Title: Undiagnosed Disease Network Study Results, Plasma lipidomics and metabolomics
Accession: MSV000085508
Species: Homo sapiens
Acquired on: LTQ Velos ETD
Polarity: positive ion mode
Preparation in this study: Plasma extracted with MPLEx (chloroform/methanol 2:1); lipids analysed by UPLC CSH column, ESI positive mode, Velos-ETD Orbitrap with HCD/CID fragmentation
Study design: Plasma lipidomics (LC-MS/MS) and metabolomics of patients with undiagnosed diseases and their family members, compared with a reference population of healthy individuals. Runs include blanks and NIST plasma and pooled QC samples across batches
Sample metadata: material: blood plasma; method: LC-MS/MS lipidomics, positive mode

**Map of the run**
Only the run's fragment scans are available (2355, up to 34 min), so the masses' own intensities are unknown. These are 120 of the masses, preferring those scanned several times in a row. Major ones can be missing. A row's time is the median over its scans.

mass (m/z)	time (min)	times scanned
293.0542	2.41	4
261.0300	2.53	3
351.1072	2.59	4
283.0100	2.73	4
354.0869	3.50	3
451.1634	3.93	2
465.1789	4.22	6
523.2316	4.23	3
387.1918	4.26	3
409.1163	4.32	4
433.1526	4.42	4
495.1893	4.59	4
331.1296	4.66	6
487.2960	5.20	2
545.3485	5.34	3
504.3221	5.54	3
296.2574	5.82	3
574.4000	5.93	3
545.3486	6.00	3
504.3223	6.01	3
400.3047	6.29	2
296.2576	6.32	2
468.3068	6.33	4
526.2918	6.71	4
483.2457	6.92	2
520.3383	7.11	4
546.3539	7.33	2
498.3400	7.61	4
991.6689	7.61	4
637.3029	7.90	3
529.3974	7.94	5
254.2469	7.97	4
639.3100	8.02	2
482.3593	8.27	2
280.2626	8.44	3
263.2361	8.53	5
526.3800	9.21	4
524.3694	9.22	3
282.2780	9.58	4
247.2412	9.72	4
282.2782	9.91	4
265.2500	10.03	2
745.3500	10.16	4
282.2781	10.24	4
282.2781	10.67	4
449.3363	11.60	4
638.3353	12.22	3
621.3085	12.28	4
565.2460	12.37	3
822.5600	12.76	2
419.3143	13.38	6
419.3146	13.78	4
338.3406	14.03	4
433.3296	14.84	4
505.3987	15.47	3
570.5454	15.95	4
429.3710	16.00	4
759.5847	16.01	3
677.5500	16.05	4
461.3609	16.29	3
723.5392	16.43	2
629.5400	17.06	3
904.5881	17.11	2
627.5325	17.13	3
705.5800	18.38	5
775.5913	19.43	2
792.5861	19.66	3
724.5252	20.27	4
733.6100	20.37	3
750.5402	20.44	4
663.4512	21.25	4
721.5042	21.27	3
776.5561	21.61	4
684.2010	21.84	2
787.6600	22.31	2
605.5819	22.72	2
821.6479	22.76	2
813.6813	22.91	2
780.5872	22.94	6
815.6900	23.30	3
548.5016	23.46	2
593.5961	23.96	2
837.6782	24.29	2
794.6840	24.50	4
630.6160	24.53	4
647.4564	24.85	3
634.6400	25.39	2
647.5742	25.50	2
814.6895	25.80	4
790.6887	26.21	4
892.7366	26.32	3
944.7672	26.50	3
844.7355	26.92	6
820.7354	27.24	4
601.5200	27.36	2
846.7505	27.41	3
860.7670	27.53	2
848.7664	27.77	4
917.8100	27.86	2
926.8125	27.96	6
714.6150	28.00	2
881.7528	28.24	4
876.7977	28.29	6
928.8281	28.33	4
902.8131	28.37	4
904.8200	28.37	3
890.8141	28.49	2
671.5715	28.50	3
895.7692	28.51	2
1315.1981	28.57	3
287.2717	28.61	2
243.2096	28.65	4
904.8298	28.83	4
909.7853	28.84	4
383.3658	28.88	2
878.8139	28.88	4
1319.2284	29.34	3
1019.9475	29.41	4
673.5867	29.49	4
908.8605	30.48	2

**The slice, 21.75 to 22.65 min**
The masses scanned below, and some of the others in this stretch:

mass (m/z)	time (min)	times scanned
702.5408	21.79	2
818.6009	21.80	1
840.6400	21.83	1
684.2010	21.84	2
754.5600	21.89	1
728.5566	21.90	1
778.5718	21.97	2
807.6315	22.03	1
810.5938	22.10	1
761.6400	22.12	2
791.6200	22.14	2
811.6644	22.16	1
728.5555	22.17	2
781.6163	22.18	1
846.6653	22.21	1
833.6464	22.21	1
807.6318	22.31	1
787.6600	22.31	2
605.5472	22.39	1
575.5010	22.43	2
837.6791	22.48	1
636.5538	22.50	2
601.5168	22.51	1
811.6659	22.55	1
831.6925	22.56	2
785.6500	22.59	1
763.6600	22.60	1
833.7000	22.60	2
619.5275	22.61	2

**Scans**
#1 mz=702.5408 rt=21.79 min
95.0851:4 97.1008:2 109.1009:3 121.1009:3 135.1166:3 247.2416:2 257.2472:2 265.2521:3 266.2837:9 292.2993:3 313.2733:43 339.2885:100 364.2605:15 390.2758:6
Ion formula C39H77NO7P+; adduct and structure open. Likely class: Glycerophospholipids.
Fragment ions:
  390.2758 C20H41NO4P+
  364.2605 C18H39NO4P+
  339.2885 C21H39O3+
  313.2733 C19H37O3+
  266.2837 C18H36N+
  95.0851 C7H11+

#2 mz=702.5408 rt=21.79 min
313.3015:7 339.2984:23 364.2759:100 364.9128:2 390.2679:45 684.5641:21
Ion formula C39H77NO7P+; adduct and structure open. Likely class: Glycerophospholipids. This scan alone may not settle the call.

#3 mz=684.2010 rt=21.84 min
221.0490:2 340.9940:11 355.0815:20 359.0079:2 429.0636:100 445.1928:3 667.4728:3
Likely siloxane background ion. This scan alone may not settle the call.

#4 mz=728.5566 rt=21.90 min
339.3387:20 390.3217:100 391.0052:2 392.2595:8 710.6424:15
Best ion formula, uncertain: C41H79NO7P+.

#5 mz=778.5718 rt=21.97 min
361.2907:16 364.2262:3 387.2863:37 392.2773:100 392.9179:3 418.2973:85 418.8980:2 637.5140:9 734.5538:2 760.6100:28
Ion formula C45H81NO7P+; adduct and structure open. This scan alone may not settle the call.
Fragment ions:
  637.5140 C35H74O7P+
  392.2773 C23H38NO4+

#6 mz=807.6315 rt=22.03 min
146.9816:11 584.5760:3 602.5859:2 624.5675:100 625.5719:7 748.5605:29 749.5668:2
Tentatively the lipid SM 40:2;O2 (C45H89N2O6P, [M+Na]+).
Fragment ions:
  748.5605 C42H80NNaO6P+
  146.9816 C2H5NaO4P+

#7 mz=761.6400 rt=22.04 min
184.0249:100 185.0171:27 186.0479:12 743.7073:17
Best ion formula, uncertain: C43H88N2O6P+. What was isolated is the M+2 isotope of that ion.

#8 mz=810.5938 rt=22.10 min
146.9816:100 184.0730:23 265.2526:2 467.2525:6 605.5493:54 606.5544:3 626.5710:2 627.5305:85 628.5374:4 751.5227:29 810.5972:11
Best ion formula, uncertain: C44H86NNaO8P+. This scan alone may not settle the call.
Fragment ions:
  810.5972 C44H86NNaO8P+ (precursor)
  751.5227 C41H77NaO8P+
  628.5374 C35H76NNaO4P+
  605.5493 C39H73O4+
  467.2525 C23H41NaO6P+
  146.9816 C2H5NaO4P+

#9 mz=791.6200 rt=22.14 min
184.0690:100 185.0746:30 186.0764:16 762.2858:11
Best ion formula, uncertain: C47H84NO8+. What was isolated is the M+1 isotope of that ion.

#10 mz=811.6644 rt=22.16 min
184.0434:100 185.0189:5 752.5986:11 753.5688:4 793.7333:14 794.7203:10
Tentatively the lipid SM 42:3;O2 (C47H91N2O6P, [M+H]+). Another ion of the same compound would help confirm this.

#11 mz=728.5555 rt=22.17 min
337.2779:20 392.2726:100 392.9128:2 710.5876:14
Ion formula C41H79NO7P+; adduct and structure open. This scan alone may not settle the call.

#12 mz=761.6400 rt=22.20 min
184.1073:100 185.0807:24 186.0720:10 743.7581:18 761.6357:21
Best ion formula, uncertain: C43H88N2O6P+. What was isolated is the M+2 isotope of that ion.

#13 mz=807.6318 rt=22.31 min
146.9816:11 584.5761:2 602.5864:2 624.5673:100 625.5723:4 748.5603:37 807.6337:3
Tentatively the lipid SM 40:2;O2 (C45H89N2O6P, [M+Na]+).
Fragment ions:
  807.6337 C45H89N2NaO6P+ (precursor)
  748.5603 C42H80NNaO6P+
  146.9816 C2H5NaO4P+

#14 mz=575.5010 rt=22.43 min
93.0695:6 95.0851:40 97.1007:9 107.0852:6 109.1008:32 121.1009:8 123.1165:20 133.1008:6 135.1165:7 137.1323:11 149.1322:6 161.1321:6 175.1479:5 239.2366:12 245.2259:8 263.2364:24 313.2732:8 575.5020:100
Ion formula C37H67O4+; adduct and structure open. Likely class: Glycerolipids.
Fragment ions:
  575.5020 C37H67O4+ (precursor)
  313.2732 C19H37O3+
  263.2364 C18H31O+
  245.2259 C18H29+
  239.2366 C16H31O+
  175.1479 C13H19+
  161.1321 C12H17+
  149.1322 C11H17+
  137.1323 C10H17+
  135.1165 C10H15+
  133.1008 C10H13+
  123.1165 C9H15+
  121.1009 C9H13+
  109.1008 C8H13+
  107.0852 C8H11+
  97.1007 C7H13+
  95.0851 C7H11+
  93.0695 C7H9+

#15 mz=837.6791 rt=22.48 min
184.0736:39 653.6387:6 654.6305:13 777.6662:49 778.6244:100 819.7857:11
Likely formula C49H93N2O6P ([M+H]+, ion C49H94N2O6P+). This scan alone may not settle the call.
Fragment ions:
  778.6244 C47H87O6P+•
  184.0736 C5H15NO4P+

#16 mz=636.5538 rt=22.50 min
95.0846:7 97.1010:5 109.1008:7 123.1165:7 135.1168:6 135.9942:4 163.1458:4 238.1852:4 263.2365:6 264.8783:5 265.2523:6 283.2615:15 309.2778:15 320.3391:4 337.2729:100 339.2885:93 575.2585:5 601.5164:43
The fragments point to diacylglycerol: DG 18:1_18:2, C39H70O5, [M+NH4]+.
Fragment ions:
  601.5164 C39H69O4+
  339.2885 C21H39O3+
  337.2729 C21H37O3+
  309.2778 C20H37O2+
  283.2615 C18H35O2+
  265.2523 C18H33O+
  263.2365 C18H31O+
  135.1168 C10H15+
  123.1165 C9H15+
  109.1008 C8H13+
  97.1010 C7H13+
  95.0846 C7H11+

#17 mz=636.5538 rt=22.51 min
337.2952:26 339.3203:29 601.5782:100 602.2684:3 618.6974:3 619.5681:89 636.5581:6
Ion formula C39H74NO5+; adduct and structure open. This scan alone may not settle the call. Some main peaks are unassigned, so the spectrum may be mixed.

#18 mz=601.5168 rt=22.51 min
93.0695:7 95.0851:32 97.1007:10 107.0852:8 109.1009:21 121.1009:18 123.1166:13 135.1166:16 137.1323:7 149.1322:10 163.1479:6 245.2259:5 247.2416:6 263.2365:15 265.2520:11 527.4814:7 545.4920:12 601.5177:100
Elutes with scan 16, and the two masses fit one molecule, C39H70O5, as [M+NH4]+ there and [M+H-H2O]+ here. The ion is then C39H69O4+.
Fragment ions:
  601.5177 C39H69O4+ (precursor)
  545.4920 C36H65O3+
  527.4814 C36H63O2+
  265.2520 C18H33O+
  263.2365 C18H31O+
  247.2416 C18H31+
  245.2259 C18H29+
  163.1479 C12H19+
  149.1322 C11H17+
  137.1323 C10H17+
  135.1166 C10H15+
  123.1166 C9H15+
  121.1009 C9H13+
  109.1009 C8H13+
  107.0852 C8H11+
  97.1007 C7H13+
  95.0851 C7H11+
  93.0695 C7H9+

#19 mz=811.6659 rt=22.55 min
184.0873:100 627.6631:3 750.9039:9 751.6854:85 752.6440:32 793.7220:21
Likely formula C47H91N2O6P ([M+H]+, ion C47H92N2O6P+). This scan alone may not settle the call.

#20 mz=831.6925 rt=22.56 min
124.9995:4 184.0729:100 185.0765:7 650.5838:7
Likely the lipid SM 42:1;O3 (C47H95N2O7P, [M+H]+). This scan alone may not settle the call.
Fragment ions:
  184.0729 C5H15NO4P+
  124.9995 C2H6O4P+

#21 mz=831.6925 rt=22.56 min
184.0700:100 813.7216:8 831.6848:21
Best ion formula, uncertain: C47H96N2O7P+. This scan alone may not settle the call.

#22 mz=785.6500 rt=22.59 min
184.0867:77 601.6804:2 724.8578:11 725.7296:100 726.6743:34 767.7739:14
Best ion formula, uncertain: C45H90N2O6P+. This scan alone may not settle the call.

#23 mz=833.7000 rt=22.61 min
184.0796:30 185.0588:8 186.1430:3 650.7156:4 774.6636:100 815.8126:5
Best ion formula, uncertain: C47H96N2O7P+. What was isolated is the M+2 isotope of that ion.

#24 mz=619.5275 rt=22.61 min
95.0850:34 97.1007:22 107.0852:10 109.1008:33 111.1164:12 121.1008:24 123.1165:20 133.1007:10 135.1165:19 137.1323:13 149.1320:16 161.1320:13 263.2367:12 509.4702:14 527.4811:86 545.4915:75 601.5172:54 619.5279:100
Likely formula C39H70O5 ([M+H]+, ion C39H71O5+).
Fragment ions:
  619.5279 C39H71O5+ (precursor)
  601.5172 C39H69O4+
  545.4915 C36H65O3+
  527.4811 C36H63O2+
  509.4702 C36H61O+
  263.2367 C18H31O+
  161.1320 C12H17+
  149.1320 C11H17+
  137.1323 C10H17+
  135.1165 C10H15+
  133.1007 C10H13+
  123.1165 C9H15+
  121.1008 C9H13+
  111.1164 C8H15+
  109.1008 C8H13+
  107.0852 C8H11+
  97.1007 C7H13+
  95.0850 C7H11+

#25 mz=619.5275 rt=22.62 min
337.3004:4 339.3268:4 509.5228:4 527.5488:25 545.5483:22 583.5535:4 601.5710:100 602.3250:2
Likely inorganic or metal-containing ion.

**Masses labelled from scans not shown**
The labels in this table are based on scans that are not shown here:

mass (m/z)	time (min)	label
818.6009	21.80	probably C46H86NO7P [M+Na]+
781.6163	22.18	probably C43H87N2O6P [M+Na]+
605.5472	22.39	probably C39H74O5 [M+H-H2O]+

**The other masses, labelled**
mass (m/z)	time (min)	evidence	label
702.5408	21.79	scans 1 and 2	C39H77NO7P+
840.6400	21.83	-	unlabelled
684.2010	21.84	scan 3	probably a siloxane background ion
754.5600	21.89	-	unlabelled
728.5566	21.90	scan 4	tentatively C41H79NO7P+
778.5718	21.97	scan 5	probably C45H81NO7P+
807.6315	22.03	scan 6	tentatively SM 40:2;O2, C45H89N2O6P [M+Na]+
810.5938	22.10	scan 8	tentatively C44H86NNaO8P+
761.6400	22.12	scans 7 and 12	perhaps an isotope peak of C43H88N2O6P+
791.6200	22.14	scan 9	perhaps an isotope peak of C47H84NO8+
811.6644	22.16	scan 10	tentatively SM 42:3;O2, C47H91N2O6P [M+H]+
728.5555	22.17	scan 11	probably C41H79NO7P+
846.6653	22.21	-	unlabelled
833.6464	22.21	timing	probably [M+Na]+ of the molecule that gives 811.6644 (tentatively SM 42:3;O2)
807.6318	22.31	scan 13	tentatively SM 40:2;O2, C45H89N2O6P [M+Na]+
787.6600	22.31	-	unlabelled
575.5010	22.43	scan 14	C37H67O4+
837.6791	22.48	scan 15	probably C49H93N2O6P [M+H]+
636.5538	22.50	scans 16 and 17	DG 18:1_18:2, C39H70O5 [M+NH4]+
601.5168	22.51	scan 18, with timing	probably [M+H-H2O]+ of the molecule that gives 636.5538 (DG 18:1_18:2)
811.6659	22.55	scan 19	probably C47H91N2O6P [M+H]+
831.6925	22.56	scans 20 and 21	likely SM 42:1;O3, C47H95N2O7P [M+H]+
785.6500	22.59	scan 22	tentatively C45H90N2O6P+
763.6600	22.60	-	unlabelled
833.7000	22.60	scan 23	perhaps an isotope peak of C47H96N2O7P+
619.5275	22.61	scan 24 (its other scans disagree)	probably C39H70O5 [M+H]+

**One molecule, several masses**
- At 22.16 min, 2 masses probably come from one molecule, tentatively SM 42:3;O2 (C47H91N2O6P): 811.6644 [M+H]+ and 833.6464 [M+Na]+.
- At 22.50 min, 2 masses probably come from one molecule, DG 18:1_18:2 (C39H70O5): 636.5538 [M+NH4]+ and 601.5168 [M+H-H2O]+.